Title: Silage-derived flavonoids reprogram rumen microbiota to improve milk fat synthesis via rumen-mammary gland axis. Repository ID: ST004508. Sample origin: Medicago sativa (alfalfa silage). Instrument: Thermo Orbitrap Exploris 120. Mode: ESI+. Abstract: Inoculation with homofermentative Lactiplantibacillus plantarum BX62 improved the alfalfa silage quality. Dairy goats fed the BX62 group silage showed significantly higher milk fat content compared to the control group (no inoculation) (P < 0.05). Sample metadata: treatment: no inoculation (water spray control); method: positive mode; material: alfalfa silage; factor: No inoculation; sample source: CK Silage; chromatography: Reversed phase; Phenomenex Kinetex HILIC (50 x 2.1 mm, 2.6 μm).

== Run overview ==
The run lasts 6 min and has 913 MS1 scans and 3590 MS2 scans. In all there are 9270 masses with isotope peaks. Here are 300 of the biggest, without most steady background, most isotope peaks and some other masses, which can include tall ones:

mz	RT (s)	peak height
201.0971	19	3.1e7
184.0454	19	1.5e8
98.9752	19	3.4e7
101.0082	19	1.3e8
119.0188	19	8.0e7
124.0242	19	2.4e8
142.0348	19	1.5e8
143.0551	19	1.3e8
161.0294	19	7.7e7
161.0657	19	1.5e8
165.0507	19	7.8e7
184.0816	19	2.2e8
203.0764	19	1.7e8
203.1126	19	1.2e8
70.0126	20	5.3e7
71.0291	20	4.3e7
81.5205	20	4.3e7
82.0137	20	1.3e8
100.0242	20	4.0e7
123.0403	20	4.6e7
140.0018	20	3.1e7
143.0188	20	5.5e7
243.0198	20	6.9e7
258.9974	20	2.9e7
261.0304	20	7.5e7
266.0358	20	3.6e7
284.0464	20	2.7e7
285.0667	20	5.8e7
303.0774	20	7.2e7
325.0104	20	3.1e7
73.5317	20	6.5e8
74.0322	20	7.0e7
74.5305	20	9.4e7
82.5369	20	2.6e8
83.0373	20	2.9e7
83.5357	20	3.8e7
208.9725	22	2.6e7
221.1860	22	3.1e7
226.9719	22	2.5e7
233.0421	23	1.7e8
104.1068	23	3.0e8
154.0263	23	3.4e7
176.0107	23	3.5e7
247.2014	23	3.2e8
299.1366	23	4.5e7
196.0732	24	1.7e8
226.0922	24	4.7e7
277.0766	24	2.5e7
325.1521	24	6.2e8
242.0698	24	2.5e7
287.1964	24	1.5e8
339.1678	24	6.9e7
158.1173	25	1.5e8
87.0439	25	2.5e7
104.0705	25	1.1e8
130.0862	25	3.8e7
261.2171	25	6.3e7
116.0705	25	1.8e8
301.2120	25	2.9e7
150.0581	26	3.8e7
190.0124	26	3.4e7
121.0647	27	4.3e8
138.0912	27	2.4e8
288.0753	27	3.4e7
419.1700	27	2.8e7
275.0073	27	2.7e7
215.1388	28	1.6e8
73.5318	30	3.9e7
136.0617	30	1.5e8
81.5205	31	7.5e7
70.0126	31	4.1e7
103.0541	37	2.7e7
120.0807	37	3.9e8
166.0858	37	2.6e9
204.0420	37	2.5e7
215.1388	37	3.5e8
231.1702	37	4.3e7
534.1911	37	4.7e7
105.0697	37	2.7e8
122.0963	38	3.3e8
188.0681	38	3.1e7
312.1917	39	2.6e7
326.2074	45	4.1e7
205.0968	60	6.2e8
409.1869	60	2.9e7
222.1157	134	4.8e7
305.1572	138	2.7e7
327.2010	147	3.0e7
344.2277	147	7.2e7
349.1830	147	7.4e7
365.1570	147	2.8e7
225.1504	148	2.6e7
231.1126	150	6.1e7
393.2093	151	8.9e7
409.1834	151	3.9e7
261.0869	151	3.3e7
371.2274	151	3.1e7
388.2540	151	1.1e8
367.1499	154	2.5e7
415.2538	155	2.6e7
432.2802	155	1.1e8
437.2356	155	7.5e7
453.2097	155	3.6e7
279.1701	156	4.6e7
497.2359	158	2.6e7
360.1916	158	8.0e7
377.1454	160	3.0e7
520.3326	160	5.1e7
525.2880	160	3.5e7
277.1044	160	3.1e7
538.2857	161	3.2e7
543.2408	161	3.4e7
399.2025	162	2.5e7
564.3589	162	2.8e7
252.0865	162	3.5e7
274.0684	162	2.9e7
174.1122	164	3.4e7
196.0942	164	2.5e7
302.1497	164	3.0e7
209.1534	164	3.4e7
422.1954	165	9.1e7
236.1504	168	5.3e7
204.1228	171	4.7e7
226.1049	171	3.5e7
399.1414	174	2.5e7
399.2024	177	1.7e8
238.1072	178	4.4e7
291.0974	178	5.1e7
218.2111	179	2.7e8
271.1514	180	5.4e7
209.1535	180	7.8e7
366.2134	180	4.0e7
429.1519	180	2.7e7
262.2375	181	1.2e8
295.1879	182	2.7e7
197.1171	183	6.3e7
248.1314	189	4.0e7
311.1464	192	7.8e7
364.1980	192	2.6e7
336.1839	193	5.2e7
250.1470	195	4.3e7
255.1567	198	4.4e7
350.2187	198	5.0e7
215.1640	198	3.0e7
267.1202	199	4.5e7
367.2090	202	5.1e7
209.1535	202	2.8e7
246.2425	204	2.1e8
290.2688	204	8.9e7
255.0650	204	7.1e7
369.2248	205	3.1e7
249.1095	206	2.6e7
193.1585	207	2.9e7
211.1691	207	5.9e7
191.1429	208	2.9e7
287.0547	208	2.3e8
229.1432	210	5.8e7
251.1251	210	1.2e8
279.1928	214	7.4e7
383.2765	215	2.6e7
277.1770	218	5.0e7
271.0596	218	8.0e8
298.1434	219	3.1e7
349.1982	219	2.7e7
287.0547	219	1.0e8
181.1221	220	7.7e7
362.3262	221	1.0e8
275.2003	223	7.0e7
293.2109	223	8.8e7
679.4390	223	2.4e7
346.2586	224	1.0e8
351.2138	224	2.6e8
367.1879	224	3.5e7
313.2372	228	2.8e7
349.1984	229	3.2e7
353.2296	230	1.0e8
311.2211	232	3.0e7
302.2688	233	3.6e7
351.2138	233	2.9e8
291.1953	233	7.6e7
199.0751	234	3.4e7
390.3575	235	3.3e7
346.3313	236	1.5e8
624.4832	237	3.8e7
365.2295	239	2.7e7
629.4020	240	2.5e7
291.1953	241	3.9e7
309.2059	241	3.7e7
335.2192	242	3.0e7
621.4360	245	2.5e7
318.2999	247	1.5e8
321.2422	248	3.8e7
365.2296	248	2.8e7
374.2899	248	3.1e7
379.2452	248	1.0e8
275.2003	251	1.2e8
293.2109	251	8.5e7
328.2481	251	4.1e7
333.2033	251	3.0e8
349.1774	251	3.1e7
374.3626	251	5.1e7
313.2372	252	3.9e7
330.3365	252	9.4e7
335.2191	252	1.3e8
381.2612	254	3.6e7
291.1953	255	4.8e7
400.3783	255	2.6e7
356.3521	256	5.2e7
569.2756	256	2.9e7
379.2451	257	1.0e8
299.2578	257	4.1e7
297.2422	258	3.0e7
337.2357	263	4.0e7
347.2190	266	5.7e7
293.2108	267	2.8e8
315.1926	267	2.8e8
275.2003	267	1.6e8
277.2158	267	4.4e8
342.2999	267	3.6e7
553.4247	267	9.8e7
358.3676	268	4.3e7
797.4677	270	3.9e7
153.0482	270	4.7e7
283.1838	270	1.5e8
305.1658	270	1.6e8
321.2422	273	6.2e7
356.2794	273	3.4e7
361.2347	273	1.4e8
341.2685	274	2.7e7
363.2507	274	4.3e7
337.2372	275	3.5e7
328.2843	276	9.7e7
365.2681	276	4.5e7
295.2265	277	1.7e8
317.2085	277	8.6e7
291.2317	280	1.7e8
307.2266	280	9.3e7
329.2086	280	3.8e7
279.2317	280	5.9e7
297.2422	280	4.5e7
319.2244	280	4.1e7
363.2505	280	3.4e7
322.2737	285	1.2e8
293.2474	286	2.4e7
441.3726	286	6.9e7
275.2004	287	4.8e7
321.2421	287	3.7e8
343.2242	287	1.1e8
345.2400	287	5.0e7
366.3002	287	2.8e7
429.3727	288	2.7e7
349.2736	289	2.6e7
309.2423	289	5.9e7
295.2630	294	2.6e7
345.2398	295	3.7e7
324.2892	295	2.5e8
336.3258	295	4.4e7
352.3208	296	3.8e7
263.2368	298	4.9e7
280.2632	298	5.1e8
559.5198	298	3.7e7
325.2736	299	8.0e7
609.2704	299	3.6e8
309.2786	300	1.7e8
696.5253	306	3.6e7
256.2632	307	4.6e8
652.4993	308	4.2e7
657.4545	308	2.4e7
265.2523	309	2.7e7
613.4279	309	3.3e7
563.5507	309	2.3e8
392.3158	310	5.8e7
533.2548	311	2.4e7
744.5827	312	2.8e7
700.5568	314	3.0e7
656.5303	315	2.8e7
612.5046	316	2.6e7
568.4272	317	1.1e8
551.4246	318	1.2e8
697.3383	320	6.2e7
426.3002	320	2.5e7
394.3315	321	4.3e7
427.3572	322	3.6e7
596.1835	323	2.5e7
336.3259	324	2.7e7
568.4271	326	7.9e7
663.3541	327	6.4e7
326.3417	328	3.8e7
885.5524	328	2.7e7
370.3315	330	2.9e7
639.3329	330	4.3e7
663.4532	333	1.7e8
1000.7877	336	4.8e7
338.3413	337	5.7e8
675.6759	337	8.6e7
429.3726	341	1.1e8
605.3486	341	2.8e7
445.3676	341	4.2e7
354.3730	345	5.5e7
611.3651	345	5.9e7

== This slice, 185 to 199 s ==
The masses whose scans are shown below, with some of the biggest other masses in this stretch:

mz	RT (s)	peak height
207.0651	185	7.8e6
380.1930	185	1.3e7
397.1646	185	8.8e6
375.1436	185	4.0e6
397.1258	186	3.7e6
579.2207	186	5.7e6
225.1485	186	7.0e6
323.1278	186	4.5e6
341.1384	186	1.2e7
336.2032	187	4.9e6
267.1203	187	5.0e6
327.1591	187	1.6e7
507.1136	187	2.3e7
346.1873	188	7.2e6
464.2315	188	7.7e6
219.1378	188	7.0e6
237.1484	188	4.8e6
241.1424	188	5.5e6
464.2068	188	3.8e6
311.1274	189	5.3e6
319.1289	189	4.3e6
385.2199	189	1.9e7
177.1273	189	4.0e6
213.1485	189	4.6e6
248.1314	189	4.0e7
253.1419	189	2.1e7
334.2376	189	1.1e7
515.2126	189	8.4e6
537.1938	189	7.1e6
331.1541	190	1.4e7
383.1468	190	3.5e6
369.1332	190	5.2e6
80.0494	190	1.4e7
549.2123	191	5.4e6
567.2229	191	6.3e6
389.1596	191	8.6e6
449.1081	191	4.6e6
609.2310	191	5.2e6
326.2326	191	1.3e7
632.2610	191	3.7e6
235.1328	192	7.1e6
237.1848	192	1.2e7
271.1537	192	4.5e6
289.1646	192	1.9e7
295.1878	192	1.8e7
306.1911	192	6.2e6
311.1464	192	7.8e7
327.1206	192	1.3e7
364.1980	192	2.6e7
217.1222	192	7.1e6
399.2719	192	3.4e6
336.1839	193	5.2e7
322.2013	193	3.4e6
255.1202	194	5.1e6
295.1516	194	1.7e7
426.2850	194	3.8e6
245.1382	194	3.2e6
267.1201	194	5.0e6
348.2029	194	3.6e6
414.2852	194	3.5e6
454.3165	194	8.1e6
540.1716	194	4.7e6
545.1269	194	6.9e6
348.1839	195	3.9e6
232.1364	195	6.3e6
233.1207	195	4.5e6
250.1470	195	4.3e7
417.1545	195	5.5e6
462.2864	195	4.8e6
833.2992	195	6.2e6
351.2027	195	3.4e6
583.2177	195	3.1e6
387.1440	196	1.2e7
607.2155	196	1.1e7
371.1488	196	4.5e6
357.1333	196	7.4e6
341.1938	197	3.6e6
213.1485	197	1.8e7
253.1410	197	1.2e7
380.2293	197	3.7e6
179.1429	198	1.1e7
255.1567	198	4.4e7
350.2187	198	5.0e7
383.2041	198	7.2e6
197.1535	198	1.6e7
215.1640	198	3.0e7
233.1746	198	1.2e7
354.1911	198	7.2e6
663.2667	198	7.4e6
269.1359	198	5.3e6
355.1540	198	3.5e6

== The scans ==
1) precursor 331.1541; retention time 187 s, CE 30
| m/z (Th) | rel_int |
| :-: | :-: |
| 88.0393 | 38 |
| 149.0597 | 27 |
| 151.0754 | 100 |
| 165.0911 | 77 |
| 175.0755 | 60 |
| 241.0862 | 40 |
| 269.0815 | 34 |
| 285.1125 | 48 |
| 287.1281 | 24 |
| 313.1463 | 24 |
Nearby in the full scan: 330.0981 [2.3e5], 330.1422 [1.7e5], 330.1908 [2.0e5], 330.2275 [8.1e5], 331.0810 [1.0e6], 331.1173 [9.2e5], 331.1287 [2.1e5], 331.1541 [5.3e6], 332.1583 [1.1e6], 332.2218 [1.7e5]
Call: C19H23O5+; most likely C19H22O5 as [M+H]+. No structure assigned.
Peaks:
  287.1281: C17H19O4+
  285.1125: C17H17O4+
  269.0815: C16H13O4+
  241.0862: C15H13O3+
  175.0755: C11H11O2+
  165.0911: C10H13O2+
  151.0754: C9H11O2+
  149.0597: C9H9O2+

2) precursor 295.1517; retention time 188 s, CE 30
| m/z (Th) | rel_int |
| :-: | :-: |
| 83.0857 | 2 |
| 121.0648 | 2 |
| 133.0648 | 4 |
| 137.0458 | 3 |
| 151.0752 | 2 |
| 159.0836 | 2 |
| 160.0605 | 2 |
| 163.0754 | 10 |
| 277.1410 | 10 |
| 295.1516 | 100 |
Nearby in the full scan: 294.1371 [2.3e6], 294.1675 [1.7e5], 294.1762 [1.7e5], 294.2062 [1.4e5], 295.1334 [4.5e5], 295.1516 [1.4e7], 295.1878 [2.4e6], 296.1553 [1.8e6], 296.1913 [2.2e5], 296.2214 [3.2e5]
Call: Tentative composition C14H24NaO5+. Another ion of the same compound would help confirm this.
Peaks:
  295.1516: C14H24NaO5+ (precursor)
  277.1410: C14H22NaO4+
  151.0752: C9H11O2+
  133.0648: C9H9O+
  121.0648: C8H9O+
  83.0857: C6H11+

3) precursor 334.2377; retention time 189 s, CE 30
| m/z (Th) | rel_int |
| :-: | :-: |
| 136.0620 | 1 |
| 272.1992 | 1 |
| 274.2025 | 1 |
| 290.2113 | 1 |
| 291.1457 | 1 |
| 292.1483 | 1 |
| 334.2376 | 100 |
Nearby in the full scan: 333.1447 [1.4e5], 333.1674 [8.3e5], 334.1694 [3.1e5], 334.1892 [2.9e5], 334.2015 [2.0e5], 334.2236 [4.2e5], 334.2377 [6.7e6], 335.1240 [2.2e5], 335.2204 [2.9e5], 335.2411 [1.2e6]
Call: Tentative composition C20H32NO3+. Another ion of the same compound would help confirm this.

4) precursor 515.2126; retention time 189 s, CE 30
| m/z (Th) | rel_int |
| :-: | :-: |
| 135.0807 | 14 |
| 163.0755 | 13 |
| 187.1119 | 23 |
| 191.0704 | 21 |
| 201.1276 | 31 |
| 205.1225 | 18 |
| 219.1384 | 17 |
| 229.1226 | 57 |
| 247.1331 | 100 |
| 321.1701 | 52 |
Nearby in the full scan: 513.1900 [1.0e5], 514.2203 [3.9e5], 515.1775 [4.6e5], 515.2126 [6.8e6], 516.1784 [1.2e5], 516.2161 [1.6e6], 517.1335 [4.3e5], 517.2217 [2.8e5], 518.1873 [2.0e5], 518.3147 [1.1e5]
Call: C24H35O12+; most likely C24H34O12 as [M+H]+. No structure assigned.
Peaks:
  321.1701: C18H25O5+
  247.1331: C15H19O3+
  229.1226: C15H17O2+
  219.1384: C14H19O2+
  205.1225: C13H17O2+
  201.1276: C14H17O+
  191.0704: C11H11O3+
  187.1119: C13H15O+
  163.0755: C10H11O2+
  135.0807: C9H11O+
Candidates for C24H34O12 [M+H]+, with the chance of each:
  CC(C=CC1(O)C(C)=CC(=O)CC1(C)C)=CC(=O)OCC(O)COC1OC(C(=O)O)C(O)C(O)C1O (in silico), p=0.07
  CC(C=CC1(O)C(C)=CC(=O)CC1(C)C)=CC(=O)OCC(CO)OC1OC(C(=O)O)C(O)C(O)C1O (in silico), p=0.03
  other, p=0.90

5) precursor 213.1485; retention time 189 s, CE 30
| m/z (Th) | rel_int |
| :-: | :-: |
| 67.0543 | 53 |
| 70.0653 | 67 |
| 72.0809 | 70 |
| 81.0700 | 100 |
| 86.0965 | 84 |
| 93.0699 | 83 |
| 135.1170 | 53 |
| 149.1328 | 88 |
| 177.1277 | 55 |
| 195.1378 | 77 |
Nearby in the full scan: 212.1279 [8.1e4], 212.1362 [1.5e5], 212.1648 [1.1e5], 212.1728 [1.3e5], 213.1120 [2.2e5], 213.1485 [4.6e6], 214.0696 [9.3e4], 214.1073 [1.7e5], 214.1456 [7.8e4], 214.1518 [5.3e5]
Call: Losses from the precursor: H2O to 195.1378, 2 H2O to 177.1277, CH2O2 + H2O to 149.1328. Low-mass fragments fit 149.1328 C11H17+, 135.1170 C10H15+, 93.0699 C7H9+, 81.0700 C6H9+, 67.0543 C5H7+. No confident formula. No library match.

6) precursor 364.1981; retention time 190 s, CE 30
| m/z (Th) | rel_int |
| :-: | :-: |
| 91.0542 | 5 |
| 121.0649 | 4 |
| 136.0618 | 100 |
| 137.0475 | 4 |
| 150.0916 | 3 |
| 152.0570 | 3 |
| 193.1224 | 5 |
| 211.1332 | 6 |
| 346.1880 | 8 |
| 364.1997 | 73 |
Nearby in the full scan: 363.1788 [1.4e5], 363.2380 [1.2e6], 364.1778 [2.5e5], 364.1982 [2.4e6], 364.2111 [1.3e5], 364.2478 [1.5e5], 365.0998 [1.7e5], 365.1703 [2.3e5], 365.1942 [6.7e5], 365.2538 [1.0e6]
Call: Tentative composition C17H26N5O4+.
Peaks:
  364.1997: C17H26N5O4+ (precursor)
  346.1880: C17H24N5O3+
  211.1332: C12H19O3+
  193.1224: C12H17O2+
  136.0618: C5H6N5+
  121.0649: C8H9O+
  91.0542: C7H7+

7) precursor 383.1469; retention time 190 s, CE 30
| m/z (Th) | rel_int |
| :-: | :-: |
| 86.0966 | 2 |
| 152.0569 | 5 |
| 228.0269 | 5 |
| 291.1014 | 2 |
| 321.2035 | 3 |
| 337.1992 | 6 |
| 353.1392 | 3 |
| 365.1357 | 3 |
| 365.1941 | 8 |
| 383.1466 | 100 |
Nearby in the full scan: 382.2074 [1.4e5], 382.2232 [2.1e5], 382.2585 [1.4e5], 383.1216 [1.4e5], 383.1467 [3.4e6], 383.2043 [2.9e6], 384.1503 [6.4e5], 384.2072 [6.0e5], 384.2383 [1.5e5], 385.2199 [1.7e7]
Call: Losses from the precursor: H2O to 365.1357. Low-mass fragments fit 86.0966 C5H12N+. Commonly read as 86.0966 (leucine or isoleucine immonium), though other structures fit. No confident formula. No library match. The spectrum may be mixed.

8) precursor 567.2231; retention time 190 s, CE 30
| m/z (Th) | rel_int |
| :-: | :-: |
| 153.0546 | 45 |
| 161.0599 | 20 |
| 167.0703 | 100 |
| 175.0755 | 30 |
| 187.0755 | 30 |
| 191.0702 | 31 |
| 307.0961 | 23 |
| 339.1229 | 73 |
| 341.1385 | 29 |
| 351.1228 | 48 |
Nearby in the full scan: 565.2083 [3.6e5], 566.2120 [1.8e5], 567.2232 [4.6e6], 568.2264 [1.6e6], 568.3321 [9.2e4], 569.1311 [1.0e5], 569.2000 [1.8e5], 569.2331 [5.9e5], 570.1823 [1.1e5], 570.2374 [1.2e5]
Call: Tentative composition C31H35O10+.
Peaks:
  351.1228: C21H19O5+
  341.1385: C20H21O5+
  339.1229: C20H19O5+
  307.0961: C19H15O4+
  191.0702: C11H11O3+
  187.0755: C12H11O2+
  175.0755: C11H11O2+
  167.0703: C9H11O3+
  161.0599: C10H9O2+
  153.0546: C8H9O3+

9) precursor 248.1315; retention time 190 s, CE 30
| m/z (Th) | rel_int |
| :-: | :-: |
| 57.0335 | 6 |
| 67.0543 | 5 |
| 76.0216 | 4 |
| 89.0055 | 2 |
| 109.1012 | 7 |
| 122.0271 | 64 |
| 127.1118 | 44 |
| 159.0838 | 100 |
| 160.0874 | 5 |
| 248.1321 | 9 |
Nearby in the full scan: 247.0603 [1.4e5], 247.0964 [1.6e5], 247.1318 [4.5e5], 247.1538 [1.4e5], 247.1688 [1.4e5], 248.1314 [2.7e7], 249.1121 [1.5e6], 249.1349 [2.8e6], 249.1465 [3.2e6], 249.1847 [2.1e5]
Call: C11H22NO3S+; most likely C11H21NO3S as [M+H]+. No structure assigned.
Peaks:
  248.1321: C11H22NO3S+ (precursor)
  159.0838: C8H15OS+
  127.1118: C8H15O+
  122.0271: C3H8NO2S+
  109.1012: C8H13+
  76.0216: C2H6NS+
  67.0543: C5H7+
  57.0335: C3H5O+
Candidates for C11H21NO3S [M+H]+, with the chance of each:
  CCCCCC(=O)CCSCC(N)C(=O)O (in silico), p=0.10
  other, p=0.90

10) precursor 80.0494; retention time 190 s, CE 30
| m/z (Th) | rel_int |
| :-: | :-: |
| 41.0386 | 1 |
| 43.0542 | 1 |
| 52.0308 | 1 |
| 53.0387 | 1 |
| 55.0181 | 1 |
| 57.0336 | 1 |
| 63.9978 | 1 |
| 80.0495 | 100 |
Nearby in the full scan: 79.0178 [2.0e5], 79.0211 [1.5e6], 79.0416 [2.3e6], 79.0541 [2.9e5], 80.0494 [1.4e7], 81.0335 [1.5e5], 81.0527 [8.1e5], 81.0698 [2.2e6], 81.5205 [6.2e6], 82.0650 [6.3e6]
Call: Tentative composition C5H6N+.

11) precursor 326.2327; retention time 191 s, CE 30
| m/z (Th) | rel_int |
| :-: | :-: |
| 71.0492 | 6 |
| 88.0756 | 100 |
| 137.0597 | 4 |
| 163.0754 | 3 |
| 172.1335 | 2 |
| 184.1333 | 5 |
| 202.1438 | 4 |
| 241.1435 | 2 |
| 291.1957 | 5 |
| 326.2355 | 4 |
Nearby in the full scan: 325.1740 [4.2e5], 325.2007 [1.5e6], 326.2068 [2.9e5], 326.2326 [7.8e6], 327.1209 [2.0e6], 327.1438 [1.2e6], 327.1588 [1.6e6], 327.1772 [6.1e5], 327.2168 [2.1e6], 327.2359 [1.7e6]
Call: Composition C18H32NO4+; not identified further.
Peaks:
  326.2355: C18H32NO4+ (precursor)
  291.1957: C18H27O3+
  202.1438: C10H20NO3+
  184.1333: C10H18NO2+
  88.0756: C4H10NO+
  71.0492: C4H7O+

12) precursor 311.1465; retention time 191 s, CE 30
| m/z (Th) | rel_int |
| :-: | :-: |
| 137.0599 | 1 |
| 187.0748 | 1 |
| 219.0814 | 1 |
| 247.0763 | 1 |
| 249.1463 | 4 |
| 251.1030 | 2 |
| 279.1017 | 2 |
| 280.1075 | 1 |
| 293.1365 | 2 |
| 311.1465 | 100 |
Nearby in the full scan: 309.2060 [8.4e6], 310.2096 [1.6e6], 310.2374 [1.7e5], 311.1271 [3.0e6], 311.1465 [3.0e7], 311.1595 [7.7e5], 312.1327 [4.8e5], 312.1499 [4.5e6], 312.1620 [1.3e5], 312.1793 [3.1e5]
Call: C14H24NaO6+; most likely C14H24O6 as [M+Na]+. No structure assigned.
Peaks:
  311.1465: C14H24NaO6+ (precursor)
  293.1365: C14H22NaO5+
  249.1463: C13H22NaO3+
  187.0748: C12H11O2+
  137.0599: C8H9O2+
Candidates for C14H24O6 [M+Na]+, with the chance of each:
  3,10-dihydroxy-4,9-dimethyldodec-6-enedioic acid, CC(CC=CCC(C)C(O)CC(=O)O)C(O)CC(=O)O, p=0.07
  other, p=0.93

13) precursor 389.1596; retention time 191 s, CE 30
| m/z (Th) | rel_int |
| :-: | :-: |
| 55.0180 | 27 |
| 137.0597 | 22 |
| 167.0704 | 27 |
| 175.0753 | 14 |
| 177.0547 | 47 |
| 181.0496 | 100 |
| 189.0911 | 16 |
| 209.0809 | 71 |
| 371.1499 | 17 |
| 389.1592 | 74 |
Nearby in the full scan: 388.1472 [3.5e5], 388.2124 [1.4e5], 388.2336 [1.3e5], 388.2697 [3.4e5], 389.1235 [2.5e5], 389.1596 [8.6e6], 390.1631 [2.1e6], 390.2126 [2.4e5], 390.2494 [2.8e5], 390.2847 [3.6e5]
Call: Composition C21H25O7+; not identified further. Class: Furanoid lignans.
Peaks:
  389.1592: C21H25O7+ (precursor)
  371.1499: C21H23O6+
  209.0809: C11H13O4+
  189.0911: C12H13O2+
  181.0496: C9H9O4+
  177.0547: C10H9O3+
  175.0753: C11H11O2+
  167.0704: C9H11O3+
  137.0597: C8H9O2+
  55.0180: C3H3O+

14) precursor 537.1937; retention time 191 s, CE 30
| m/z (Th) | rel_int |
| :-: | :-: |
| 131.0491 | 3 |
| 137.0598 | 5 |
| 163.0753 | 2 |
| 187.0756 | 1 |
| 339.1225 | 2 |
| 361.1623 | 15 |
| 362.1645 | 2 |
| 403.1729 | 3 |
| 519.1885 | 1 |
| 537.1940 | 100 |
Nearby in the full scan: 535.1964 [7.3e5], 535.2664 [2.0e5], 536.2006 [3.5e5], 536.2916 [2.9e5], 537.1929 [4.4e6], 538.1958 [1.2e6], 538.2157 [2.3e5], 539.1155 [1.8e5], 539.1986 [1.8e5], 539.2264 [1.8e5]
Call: Comes out with scan 4, and the two masses fit one molecule, C24H34O12, as [M+H]+ there and [M+Na]+ here. So this ion is probably C24H34NaO12+.
Peaks:
  537.1940: C24H34NaO12+ (precursor)
  403.1729: C20H28NaO7+
  361.1623: C18H26NaO6+
  187.0756: C12H11O2+
  163.0753: C10H11O2+
  137.0598: C8H9O2+
  131.0491: C9H7O+

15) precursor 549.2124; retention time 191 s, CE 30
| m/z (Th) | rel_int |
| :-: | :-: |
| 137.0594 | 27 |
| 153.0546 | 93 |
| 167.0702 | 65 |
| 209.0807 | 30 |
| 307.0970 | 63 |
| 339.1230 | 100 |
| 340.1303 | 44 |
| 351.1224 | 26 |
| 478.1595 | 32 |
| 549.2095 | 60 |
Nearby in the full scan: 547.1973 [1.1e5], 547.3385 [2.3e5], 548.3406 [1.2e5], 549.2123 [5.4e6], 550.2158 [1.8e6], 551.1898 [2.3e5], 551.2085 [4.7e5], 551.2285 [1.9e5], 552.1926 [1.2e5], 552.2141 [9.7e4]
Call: Low-mass fragments fit 153.0546 C8H9O3+. No confident formula. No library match.

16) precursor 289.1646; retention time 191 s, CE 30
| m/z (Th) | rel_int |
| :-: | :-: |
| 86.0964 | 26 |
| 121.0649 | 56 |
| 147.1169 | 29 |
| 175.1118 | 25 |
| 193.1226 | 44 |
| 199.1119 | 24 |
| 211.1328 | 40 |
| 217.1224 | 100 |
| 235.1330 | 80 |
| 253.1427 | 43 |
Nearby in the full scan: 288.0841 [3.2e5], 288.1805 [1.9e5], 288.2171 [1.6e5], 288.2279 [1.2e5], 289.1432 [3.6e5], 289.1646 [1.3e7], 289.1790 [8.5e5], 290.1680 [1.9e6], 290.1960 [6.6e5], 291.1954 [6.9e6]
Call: Appears at about the same time as scan 12, and the two masses fit one molecule, C14H24O6, as [M+Na]+ there and [M+H]+ here. The ion is then C14H25O6+.
Peaks:
  253.1427: C14H21O4+
  235.1330: C14H19O3+
  217.1224: C14H17O2+
  211.1328: C12H19O3+
  199.1119: C14H15O+
  193.1226: C12H17O2+
  175.1118: C12H15O+
  147.1169: C11H15+
  121.0649: C8H9O+

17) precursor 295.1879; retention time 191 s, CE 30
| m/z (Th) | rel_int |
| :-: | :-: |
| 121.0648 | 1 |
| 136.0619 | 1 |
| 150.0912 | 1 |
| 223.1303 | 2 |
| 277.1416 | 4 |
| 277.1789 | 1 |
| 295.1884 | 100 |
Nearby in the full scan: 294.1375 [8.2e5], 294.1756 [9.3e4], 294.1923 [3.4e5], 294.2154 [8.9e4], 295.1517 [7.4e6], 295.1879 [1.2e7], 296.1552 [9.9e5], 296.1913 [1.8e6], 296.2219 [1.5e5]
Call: Low-mass fragments fit 136.0619 C5H6N5+. Commonly read as 136.0619 (protonated adenine), though other structures fit. No confident formula. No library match.

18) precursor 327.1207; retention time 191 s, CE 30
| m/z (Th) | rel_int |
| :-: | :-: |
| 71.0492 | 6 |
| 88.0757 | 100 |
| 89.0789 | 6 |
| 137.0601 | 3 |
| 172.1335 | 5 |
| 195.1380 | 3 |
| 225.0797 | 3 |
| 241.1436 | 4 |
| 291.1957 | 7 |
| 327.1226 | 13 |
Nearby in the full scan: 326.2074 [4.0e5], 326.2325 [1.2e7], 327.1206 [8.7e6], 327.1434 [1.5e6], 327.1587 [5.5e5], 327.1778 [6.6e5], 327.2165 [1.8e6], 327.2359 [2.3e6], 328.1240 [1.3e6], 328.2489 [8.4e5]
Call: Comes out with scan 12, and together they fit one molecule, C14H24O6, as [M+Na]+ there and [M+K]+ here. The ion is then C14H24KO6+.

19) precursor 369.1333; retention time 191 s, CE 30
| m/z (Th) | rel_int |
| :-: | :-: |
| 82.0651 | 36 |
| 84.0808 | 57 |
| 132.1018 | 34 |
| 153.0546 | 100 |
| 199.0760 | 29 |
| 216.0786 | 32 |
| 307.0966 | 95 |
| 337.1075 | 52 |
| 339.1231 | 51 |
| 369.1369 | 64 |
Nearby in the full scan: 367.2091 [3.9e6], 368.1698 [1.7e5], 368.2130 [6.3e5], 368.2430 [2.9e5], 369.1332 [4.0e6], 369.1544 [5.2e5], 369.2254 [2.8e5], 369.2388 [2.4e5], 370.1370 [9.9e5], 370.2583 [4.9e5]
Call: Losses from the precursor: CH2O to 339.1231, CH4O to 337.1075. Low-mass fragments fit 153.0546 C8H9O3+, 132.1018 C6H14NO2+, 84.0808 C5H10N+, 82.0651 C5H8N+. Commonly read as 84.0808 (lysine or pipecolate immonium), though other structures fit. No confident formula. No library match.

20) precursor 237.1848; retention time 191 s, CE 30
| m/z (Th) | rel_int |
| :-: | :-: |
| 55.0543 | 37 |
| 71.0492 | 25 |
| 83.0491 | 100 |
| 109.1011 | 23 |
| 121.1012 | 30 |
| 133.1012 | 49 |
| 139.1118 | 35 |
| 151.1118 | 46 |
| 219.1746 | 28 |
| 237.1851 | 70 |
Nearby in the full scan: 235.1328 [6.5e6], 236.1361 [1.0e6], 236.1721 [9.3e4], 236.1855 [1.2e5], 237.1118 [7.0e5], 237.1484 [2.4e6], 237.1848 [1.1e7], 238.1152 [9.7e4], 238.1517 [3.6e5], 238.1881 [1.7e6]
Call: Composition C15H25O2+; not identified further.
Peaks:
  237.1851: C15H25O2+ (precursor)
  219.1746: C15H23O+
  151.1118: C10H15O+
  139.1118: C9H15O+
  133.1012: C10H13+
  121.1012: C9H13+
  109.1011: C8H13+
  83.0491: C5H7O+
  71.0492: C4H7O+
  55.0543: C4H7+

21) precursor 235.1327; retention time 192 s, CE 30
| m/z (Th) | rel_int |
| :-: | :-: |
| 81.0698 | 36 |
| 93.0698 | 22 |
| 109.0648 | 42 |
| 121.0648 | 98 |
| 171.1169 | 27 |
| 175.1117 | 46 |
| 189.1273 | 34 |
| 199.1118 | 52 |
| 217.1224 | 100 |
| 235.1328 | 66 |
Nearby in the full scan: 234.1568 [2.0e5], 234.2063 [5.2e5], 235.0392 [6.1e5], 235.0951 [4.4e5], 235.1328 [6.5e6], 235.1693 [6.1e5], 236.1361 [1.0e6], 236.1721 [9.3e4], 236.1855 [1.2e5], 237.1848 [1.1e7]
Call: Composition C14H19O3+; not identified further.
Peaks:
  235.1328: C14H19O3+ (precursor)
  217.1224: C14H17O2+
  199.1118: C14H15O+
  189.1273: C13H17O+
  175.1117: C12H15O+
  171.1169: C13H15+
  121.0648: C8H9O+
  109.0648: C7H9O+
  93.0698: C7H9+
  81.0698: C6H9+

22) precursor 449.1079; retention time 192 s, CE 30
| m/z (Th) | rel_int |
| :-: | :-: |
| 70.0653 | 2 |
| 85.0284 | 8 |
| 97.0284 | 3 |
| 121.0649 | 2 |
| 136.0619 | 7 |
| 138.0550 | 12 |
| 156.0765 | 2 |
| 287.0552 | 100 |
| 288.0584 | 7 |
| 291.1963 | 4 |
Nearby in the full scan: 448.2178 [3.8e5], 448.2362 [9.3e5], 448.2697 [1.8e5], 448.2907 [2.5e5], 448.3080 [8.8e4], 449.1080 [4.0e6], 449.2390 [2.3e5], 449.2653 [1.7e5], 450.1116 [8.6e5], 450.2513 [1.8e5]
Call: Composition C21H21O11+; not identified further.
Peaks:
  287.0552: C15H11O6+
  85.0284: C4H5O2+

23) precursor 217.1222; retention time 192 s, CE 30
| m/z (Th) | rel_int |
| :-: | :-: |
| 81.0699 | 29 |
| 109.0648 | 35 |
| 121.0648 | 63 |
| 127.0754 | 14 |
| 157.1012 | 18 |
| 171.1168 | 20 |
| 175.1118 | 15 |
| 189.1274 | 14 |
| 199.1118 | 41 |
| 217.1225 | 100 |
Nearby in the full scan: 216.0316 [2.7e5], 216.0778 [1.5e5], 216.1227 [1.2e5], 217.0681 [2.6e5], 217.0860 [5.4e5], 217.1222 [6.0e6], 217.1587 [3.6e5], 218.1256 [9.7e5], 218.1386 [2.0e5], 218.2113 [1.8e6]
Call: Appears at about the same time as scan 21, which has this ion among its fragments, so it may be a piece broken off in the ion source. Going by this scan only: Composition C14H17O2+; not identified further.
Peaks:
  217.1225: C14H17O2+ (precursor)
  199.1118: C14H15O+
  189.1274: C13H17O+
  175.1118: C12H15O+
  171.1168: C13H15+
  157.1012: C12H13+
  127.0754: C7H11O2+
  121.0648: C8H9O+
  109.0648: C7H9O+
  81.0699: C6H9+

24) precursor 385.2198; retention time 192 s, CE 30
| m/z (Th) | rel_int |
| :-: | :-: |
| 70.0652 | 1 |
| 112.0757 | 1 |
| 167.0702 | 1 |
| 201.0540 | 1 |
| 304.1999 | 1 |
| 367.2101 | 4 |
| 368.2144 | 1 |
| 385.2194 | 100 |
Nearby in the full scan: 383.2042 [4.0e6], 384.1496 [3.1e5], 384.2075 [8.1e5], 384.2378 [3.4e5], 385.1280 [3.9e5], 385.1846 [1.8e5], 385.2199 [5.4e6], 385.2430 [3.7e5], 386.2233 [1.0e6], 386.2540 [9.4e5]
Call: Losses from the precursor: H2O to 367.2101. Low-mass fragments fit 112.0757 C6H10NO+, 70.0652 C4H8N+. Commonly read as 70.0652 (proline immonium), though other structures fit. Ranked ion formulas (unconfirmed): C19H30N4NaO3+, score 0.13. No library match.

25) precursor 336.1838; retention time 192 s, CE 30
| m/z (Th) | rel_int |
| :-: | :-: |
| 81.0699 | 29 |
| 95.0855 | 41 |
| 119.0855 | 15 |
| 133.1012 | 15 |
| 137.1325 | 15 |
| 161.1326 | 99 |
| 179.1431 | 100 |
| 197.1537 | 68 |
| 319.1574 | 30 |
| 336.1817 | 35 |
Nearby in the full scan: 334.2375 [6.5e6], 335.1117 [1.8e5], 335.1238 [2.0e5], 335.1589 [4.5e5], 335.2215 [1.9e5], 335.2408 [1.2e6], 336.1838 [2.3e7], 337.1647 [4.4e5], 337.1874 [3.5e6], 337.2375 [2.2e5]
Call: Composition C15H30NO5S+; not identified further.
Peaks:
  336.1817: C15H30NO5S+ (precursor)
  319.1574: C15H27O5S+
  197.1537: C12H21O2+
  179.1431: C12H19O+
  161.1326: C12H17+
  137.1325: C10H17+
  133.1012: C10H13+
  119.0855: C9H11+
  95.0855: C7H11+
  81.0699: C6H9+

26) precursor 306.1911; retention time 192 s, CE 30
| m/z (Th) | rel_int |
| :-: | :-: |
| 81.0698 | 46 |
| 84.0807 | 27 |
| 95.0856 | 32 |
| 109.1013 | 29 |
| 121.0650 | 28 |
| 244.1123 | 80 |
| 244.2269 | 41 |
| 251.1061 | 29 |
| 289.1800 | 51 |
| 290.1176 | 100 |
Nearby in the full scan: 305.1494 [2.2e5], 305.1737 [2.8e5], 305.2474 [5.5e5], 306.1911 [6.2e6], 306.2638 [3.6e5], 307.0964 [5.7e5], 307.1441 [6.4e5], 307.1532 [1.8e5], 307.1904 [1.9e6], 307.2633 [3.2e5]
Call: Appears at about the same time as scan 12, and the two masses fit one molecule, C14H24O6, as [M+Na]+ there and [M+NH4]+ here. The ion is then C14H28NO6+.
Peaks:
  121.0650: C8H9O+
  109.1013: C8H13+
  95.0856: C7H11+
  81.0698: C6H9+

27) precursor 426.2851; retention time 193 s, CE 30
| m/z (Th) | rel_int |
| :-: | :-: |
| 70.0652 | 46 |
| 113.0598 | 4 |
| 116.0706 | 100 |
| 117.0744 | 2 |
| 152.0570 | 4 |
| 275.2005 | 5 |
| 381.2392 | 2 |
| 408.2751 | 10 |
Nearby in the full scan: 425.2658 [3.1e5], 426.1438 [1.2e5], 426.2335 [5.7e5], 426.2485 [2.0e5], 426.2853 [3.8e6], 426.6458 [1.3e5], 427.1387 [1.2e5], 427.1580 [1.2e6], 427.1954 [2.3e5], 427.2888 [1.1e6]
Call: C23H40NO6+; most likely C23H39NO6 as [M+H]+. No structure assigned.
Peaks:
  408.2751: C23H38NO5+
  275.2005: C18H27O2+
  116.0706: C5H10NO2+
  113.0598: C6H9O2+
  70.0652: C4H8N+

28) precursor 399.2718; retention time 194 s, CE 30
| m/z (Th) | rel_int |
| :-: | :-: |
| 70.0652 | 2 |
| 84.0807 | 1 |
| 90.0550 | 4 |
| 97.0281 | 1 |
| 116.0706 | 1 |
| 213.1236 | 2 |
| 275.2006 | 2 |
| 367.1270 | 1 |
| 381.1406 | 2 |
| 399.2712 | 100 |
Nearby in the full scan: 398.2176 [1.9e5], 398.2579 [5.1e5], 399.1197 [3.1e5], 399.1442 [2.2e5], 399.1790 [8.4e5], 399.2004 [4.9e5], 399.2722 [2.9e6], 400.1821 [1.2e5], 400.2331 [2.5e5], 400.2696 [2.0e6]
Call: Low-mass fragments fit 116.0706 C5H10NO2+, 97.0281 C5H5O2+, 90.0550 C3H8NO2+, 84.0807 C5H10N+, 70.0652 C4H8N+. Commonly read as 84.0807 (lysine or pipecolate immonium), 70.0652 (proline immonium), though other structures fit. No confident formula. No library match.

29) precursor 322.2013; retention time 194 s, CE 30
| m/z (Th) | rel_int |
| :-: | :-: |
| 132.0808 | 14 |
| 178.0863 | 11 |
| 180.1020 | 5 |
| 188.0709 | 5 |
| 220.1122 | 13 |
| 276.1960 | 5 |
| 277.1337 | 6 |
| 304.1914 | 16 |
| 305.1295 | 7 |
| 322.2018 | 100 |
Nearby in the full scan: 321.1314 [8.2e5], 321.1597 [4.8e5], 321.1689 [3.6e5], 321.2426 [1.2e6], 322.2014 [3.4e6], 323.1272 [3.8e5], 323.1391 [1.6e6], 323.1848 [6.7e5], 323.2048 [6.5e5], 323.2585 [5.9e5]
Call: Composition C18H28NO4+; not identified further.
Peaks:
  322.2018: C18H28NO4+ (precursor)
  304.1914: C18H26NO3+
  276.1960: C17H26NO2+
  220.1122: C16H14N+
  180.1020: C10H14NO2+
  178.0863: C10H12NO2+
  132.0808: C9H10N+

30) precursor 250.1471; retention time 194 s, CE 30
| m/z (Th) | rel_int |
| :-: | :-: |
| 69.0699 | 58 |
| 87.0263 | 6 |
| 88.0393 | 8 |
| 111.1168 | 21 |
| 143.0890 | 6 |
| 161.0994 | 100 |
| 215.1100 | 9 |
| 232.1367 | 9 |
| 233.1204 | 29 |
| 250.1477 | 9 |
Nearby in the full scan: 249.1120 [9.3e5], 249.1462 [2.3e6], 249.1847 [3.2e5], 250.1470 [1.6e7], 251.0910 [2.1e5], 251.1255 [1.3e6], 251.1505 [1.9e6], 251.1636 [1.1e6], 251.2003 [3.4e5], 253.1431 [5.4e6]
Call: Composition C11H24NO3S+; not identified further. Class: Carboxylic acids and derivatives.
Peaks:
  250.1477: C11H24NO3S+ (precursor)
  233.1204: C11H21O3S+
  232.1367: C11H22NO2S+
  215.1100: C11H19O2S+
  161.0994: C8H17OS+
  143.0890: C8H15S+
  111.1168: C8H15+
  88.0393: C3H6NO2+
  87.0263: C4H7S+
  69.0699: C5H9+

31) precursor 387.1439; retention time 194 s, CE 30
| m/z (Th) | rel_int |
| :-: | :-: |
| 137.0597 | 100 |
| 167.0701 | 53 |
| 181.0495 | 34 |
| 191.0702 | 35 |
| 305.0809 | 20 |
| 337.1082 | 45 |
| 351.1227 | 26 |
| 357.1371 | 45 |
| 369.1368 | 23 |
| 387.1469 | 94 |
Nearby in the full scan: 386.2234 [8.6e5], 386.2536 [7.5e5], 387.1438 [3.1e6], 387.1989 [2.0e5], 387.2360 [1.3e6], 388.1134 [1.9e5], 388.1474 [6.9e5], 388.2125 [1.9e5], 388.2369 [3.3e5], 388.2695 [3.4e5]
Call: Formula only (level 4): ion C21H23O7+; adduct uncertain.
Peaks:
  387.1469: C21H23O7+ (precursor)
  351.1227: C21H19O5+
  337.1082: C20H17O5+
  305.0809: C19H13O4+
  191.0702: C11H11O3+
  181.0495: C9H9O4+
  167.0701: C9H11O3+
  137.0597: C8H9O2+

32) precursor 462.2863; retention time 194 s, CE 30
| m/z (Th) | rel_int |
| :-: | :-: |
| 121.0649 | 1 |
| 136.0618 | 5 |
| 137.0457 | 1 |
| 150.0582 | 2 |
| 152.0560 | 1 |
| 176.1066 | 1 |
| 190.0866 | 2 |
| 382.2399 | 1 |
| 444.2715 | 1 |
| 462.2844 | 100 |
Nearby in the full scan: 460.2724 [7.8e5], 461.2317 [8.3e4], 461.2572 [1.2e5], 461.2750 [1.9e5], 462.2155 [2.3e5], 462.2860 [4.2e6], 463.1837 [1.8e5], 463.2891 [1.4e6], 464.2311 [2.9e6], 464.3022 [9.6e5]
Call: Low-mass fragments fit 137.0457 C5H5N4O+, 136.0618 C5H6N5+, 121.0649 C8H9O+. Commonly read as 136.0618 (protonated adenine), though other structures fit. No confident formula. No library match.

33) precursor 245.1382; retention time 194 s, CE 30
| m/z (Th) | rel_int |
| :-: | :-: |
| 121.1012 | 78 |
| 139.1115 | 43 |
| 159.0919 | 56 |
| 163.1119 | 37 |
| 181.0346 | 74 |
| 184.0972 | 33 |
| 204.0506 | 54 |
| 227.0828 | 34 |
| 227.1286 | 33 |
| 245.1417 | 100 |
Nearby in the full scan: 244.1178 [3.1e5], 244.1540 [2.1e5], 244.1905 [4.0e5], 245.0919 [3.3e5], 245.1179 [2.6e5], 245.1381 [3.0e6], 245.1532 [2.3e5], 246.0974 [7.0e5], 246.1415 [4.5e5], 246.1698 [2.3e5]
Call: Losses from the precursor: H2O to 227.1286. Low-mass fragments fit 159.0919 C10H11N2+, 139.1115 C9H15O+, 121.1012 C9H13+. Commonly read as 159.0919 (tryptophan immonium), though other structures fit. No confident formula. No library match.

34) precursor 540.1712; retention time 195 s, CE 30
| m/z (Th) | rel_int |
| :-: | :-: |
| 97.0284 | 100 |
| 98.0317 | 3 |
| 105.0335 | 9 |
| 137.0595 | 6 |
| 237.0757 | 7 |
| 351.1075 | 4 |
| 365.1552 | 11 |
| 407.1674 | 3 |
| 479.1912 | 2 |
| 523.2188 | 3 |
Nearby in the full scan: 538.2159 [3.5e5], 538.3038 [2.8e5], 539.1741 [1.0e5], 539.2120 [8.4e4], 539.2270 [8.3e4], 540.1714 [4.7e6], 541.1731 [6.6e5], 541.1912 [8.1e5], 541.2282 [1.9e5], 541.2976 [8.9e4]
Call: C24H30NO13+; most likely C24H26O13 as [M+NH4]+. No structure assigned.
Peaks:
  351.1075: C17H19O8+
  237.0757: C12H13O5+
  137.0595: C8H9O2+
  105.0335: C7H5O+
  97.0284: C5H5O2+
Candidates for C24H26O13 [M+NH4]+, with the chance of each:
  O=C(OCC1(O)COC(OC2C(Oc3ccc(O)c(C(=O)O)c3)OCC(O)C2O)C1O)c1ccccc1 (in silico), p=0.23
  other, p=0.77

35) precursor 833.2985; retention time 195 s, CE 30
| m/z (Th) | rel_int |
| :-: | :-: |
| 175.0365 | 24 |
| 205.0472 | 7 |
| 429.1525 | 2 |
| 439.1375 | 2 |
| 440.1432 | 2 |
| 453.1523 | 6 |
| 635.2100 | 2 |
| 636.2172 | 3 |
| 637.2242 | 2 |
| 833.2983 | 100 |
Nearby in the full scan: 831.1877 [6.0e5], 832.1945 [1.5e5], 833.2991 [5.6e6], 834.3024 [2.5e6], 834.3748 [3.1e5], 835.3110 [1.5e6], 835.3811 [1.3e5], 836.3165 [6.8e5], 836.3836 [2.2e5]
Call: C42H50NaO16+; most likely C42H50O16 as [M+Na]+. No structure assigned.
Peaks:
  833.2983: C42H50NaO16+ (precursor)
  637.2242: C32H38NaO12+
  636.2172: C32H37NaO12+•
  635.2100: C32H36NaO12+
  453.1523: C23H26NaO8+
  429.1525: C21H26NaO8+
  205.0472: C9H10NaO4+
  175.0365: C8H8NaO3+
Candidates for C42H50O16 [M+Na]+, with the chance of each:
  COc1cc(C(O)C(CO)Oc2c(OC)cc(C3OCC4C(c5cc(OC)c(OC(CO)C(O)c6ccc(O)c(OC)c6)c(OC)c5)OCC34)cc2OC)ccc1O, p=0.22
  COc1cc(C(O)C(CO)Oc2ccc(C(O)C(CO)Oc3c(OC)cc(C4OCC5C(c6cc(OC)c(O)c(OC)c6)OCC45)cc3OC)cc2OC)ccc1O, p=0.06
  COc1cc(C(O)C(CO)Oc2c(OC)cc(C(O)C(CO)Oc3c(OC)cc(C4Oc5c(OC)cc(C=CCO)cc5C4CO)cc3OC)cc2OC)ccc1O, p=0.05
  COc1cc(C(O)C(CO)Oc2c(OC)cc(C3OCC4C(c5cc(OC)c(OC(CO)C(O)c6cccc(O)c6OC)c(OC)c5)OCC34)cc2OC)ccc1O, p=0.04
  other, p=0.63

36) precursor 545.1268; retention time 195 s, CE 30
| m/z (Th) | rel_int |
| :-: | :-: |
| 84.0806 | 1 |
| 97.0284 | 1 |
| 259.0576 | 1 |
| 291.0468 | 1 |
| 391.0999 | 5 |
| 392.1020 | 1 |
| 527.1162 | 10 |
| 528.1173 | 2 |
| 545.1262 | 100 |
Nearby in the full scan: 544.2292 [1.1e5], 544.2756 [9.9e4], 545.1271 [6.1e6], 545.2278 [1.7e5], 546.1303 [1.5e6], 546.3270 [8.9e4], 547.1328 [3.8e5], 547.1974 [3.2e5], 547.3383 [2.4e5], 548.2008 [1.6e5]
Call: Comes out with scan 34, and together they fit one molecule, C24H26O13, as [M+NH4]+ there and [M+Na]+ here. So this ion is probably C24H26NaO13+.
Peaks:
  545.1262: C24H26NaO13+ (precursor)
  527.1162: C24H24NaO12+
  391.0999: C17H20NaO9+
  291.0468: C12H12NaO7+
  259.0576: C12H12NaO5+
  97.0284: C5H5O2+
Candidates for C24H26O13 [M+Na]+, with the chance of each:
  O=C(OCC1(O)COC(OC2C(Oc3ccc(O)c(C(=O)O)c3)OCC(O)C2O)C1O)c1ccccc1 (in silico), p=0.14
  other, p=0.86

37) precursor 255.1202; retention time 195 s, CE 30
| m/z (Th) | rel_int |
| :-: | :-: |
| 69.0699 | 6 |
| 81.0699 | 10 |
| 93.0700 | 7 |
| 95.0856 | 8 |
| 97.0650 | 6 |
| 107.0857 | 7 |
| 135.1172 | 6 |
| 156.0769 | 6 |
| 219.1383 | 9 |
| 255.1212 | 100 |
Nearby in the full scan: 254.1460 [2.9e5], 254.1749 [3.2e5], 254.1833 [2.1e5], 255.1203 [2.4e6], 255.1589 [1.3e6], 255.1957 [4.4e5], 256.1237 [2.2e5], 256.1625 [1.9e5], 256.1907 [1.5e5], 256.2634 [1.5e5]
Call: Low-mass fragments fit 156.0769 C6H10N3O2+, 97.0650 C6H9O+, 95.0856 C7H11+, 93.0700 C7H9+, 81.0699 C6H9+, 69.0699 C5H9+. No confident formula. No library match.

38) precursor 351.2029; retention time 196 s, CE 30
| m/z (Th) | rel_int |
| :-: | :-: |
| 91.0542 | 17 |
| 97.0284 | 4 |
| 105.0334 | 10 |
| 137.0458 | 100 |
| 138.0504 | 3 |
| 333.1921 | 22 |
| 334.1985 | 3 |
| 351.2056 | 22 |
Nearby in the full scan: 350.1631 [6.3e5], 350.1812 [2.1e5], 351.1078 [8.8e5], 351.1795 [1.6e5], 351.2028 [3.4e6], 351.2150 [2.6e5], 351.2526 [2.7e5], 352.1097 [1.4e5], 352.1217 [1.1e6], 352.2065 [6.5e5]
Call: Losses from the precursor: H2O to 333.1921. Ranked ion formulas (unconfirmed): C17H27N4O4+, score 0.86. The first would be C17H26N4O4 as [M+H]+. Under C17H27N4O4+: fragment formulas: 333.1921 C17H25N4O3+, 137.0458 C5H5N4O+, 105.0334 C7H5O+, 91.0542 C7H7+. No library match.

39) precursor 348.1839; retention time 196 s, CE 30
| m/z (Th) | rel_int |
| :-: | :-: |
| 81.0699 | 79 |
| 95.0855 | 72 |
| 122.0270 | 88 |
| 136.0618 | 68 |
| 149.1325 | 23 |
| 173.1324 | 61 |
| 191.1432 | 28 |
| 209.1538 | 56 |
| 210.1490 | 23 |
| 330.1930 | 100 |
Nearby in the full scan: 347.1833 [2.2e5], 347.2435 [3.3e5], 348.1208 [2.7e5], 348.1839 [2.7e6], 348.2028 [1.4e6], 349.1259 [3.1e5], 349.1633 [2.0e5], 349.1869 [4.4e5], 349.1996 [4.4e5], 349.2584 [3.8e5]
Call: Low-mass fragments fit 173.1324 C13H17+, 149.1325 C11H17+, 136.0618 C5H6N5+, 95.0855 C7H11+, 81.0699 C6H9+. Commonly read as 136.0618 (protonated adenine), though other structures fit. No confident formula. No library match.

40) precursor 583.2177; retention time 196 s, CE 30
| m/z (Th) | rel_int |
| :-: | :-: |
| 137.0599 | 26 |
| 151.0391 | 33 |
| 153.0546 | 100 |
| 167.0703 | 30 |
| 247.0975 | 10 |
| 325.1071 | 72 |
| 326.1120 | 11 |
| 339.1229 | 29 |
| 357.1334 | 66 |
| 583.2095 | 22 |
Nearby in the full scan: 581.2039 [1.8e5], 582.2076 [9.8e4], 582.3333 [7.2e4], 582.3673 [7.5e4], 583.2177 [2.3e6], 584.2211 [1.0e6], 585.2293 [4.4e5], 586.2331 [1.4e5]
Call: Tentative composition C31H35O11+.
Peaks:
  357.1334: C20H21O6+
  339.1229: C20H19O5+
  325.1071: C19H17O5+
  247.0975: C14H15O4+
  167.0703: C9H11O3+
  153.0546: C8H9O3+
  151.0391: C8H7O3+
  137.0599: C8H9O2+

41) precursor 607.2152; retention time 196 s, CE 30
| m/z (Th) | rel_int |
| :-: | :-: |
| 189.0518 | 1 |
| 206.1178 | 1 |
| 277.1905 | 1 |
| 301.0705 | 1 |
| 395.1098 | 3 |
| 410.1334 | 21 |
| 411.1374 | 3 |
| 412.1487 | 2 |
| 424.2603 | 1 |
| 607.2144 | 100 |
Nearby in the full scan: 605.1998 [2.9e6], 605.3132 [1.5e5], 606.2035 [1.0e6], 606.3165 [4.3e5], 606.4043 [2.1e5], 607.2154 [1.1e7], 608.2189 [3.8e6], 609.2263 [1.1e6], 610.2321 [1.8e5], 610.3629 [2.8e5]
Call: C31H36NaO11+; most likely C31H36O11 as [M+Na]+. No structure assigned.
Peaks:
  607.2144: C31H36NaO11+ (precursor)
  410.1334: C21H23NaO7+•
  395.1098: C20H20NaO7+
Candidates for C31H36O11 [M+Na]+, with the chance of each:
  buddlenol B, COc1cc(C(O)C(CO)Oc2c(OC)cc(C3Oc4c(OC)cc(C=CCO)cc4C3CO)cc2OC)ccc1O, p=0.25
  Hedyotol C, COc1cc(C(O)C(CO)Oc2c(OC)cc(C3OCC4C(c5ccc(O)c(OC)c5)OCC34)cc2OC)ccc1O, p=0.23
  other, p=0.52

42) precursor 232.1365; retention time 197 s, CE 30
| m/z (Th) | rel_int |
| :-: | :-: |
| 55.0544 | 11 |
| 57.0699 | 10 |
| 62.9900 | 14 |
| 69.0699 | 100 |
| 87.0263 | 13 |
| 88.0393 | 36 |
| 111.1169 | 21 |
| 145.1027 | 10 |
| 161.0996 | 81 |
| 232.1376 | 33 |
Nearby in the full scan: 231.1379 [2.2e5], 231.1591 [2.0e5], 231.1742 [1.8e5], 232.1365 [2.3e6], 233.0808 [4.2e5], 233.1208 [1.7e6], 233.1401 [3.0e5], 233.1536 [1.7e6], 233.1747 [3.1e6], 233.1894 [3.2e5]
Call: Comes out with scan 30, and together they fit one molecule, C11H23NO3S, as [M+H]+ there and [M+H-H2O]+ here. The ion is then C11H22NO2S+.
Peaks:
  232.1376: C11H22NO2S+ (precursor)
  161.0996: C8H17OS+
  111.1169: C8H15+
  88.0393: C3H6NO2+
  87.0263: C4H7S+
  69.0699: C5H9+
  62.9900: CH3OS+
  57.0699: C4H9+
  55.0544: C4H7+
Candidates, with the chance of each:
  CCCCCCC(O)CSCC(N)C(=O)O as [M+H-H2O]+ (in silico), p=0.07
  2-heptyl-1,3-thiazolidine-4-carboxylic acid, CCCCCCCC1NC(C(=O)O)CS1 as [M+H]+, p=0.06
  other, p=0.87

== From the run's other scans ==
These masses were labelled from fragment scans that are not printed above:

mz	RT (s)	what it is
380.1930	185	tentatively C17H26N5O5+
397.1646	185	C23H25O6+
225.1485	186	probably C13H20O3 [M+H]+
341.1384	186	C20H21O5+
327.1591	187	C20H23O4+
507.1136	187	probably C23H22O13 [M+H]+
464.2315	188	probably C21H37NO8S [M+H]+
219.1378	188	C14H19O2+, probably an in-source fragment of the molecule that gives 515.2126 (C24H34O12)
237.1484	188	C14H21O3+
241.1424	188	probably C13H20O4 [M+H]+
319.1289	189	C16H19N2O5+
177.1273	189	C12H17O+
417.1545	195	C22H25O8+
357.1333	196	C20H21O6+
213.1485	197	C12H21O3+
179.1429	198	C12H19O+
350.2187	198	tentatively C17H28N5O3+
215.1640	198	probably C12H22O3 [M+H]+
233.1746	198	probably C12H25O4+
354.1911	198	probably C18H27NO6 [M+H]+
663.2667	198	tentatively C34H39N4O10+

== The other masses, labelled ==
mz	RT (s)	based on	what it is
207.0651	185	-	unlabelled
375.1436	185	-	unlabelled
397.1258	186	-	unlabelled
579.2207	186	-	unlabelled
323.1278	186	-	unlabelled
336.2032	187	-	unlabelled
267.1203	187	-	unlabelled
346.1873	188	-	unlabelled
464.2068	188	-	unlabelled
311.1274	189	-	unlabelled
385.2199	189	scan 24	unlabelled
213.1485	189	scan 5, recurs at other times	unlabelled (perhaps background, or a peak's tail)
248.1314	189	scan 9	probably C11H21NO3S [M+H]+
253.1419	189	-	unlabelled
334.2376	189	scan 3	tentatively C20H32NO3+
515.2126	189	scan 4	probably C24H34O12 [M+H]+
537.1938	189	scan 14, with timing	probably [M+Na]+ of the molecule that gives 515.2126 (C24H34O12)
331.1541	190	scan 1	probably C19H22O5 [M+H]+
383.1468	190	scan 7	unlabelled
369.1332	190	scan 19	unlabelled
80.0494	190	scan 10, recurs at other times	tentatively C5H6N+ (perhaps background, or a peak's tail)
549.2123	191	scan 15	unlabelled
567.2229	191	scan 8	tentatively C31H35O10+
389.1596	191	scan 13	C21H25O7+
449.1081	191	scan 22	C21H21O11+
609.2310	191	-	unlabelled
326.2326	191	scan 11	C18H32NO4+
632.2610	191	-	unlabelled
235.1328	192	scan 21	C14H19O3+
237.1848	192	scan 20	C15H25O2+
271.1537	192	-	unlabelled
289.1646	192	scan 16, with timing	probably [M+H]+ of the molecule that gives 311.1464 (C14H24O6)
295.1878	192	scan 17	unlabelled
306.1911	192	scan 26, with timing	probably [M+NH4]+ of the molecule that gives 311.1464 (C14H24O6)
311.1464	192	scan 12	probably C14H24O6 [M+Na]+
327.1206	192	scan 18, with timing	probably [M+K]+ of the molecule that gives 311.1464 (C14H24O6)
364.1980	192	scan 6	tentatively C17H26N5O4+
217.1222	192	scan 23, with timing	C14H17O2+, probably an in-source fragment of the molecule that gives 235.1328 (C14H19O3+)
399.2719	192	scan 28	unlabelled
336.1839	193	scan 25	C15H30NO5S+
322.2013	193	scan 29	C18H28NO4+
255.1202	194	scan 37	unlabelled
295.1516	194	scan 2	tentatively C14H24NaO5+
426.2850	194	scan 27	probably C23H39NO6 [M+H]+
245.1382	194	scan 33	unlabelled
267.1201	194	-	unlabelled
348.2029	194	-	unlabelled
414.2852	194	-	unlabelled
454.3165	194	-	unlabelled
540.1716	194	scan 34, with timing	probably [M+NH4]+ of the molecule that gives 545.1269 (C24H26O13)
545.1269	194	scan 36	probably C24H26O13 [M+Na]+
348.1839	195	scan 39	unlabelled
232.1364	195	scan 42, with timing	probably [M+H-H2O]+ of the molecule that gives 250.1470 (C11H23NO3S)
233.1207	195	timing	probably [M+H-NH3]+ of the molecule that gives 250.1470 (C11H23NO3S)
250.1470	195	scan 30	C11H24NO3S+, which with 232.1364 and 233.1207 fits [M+H]+ of C11H23NO3S
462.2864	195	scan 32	unlabelled
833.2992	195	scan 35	probably C42H50O16 [M+Na]+
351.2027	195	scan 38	unlabelled
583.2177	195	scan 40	tentatively C31H35O11+
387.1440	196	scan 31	C21H23O7+
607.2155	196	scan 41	probably C31H36O11 [M+Na]+
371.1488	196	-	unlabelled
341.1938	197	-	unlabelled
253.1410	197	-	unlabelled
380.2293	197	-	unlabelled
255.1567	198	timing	probably [M+Na]+ of the molecule that gives 233.1746 (C12H24O4)
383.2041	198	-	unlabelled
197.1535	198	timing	probably [M+H-2H2O]+ of the molecule that gives 233.1746 (C12H24O4)
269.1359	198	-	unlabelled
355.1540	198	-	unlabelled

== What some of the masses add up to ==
- At 189 s, 3 masses probably come from one molecule, C24H34O12: 515.2126 [M+H]+, 537.1938 [M+Na]+ and 219.1378 fragment.
- At 192 s, 4 masses probably come from one molecule, C14H24O6: 311.1464 [M+Na]+, 289.1646 [M+H]+, 306.1911 [M+NH4]+ and 327.1206 [M+K]+.
- At 194 s, 2 masses probably come from one molecule, C24H26O13: 545.1269 [M+Na]+ and 540.1716 [M+NH4]+.
- At 195 s, 3 masses probably come from one molecule, C11H23NO3S: 250.1470 [M+H]+, 232.1364 [M+H-H2O]+ and 233.1207 [M+H-NH3]+.
- At 198 s, 3 masses probably come from one molecule, C12H24O4: 233.1746 [M+H]+, 255.1567 [M+Na]+ and 197.1535 [M+H-2H2O]+.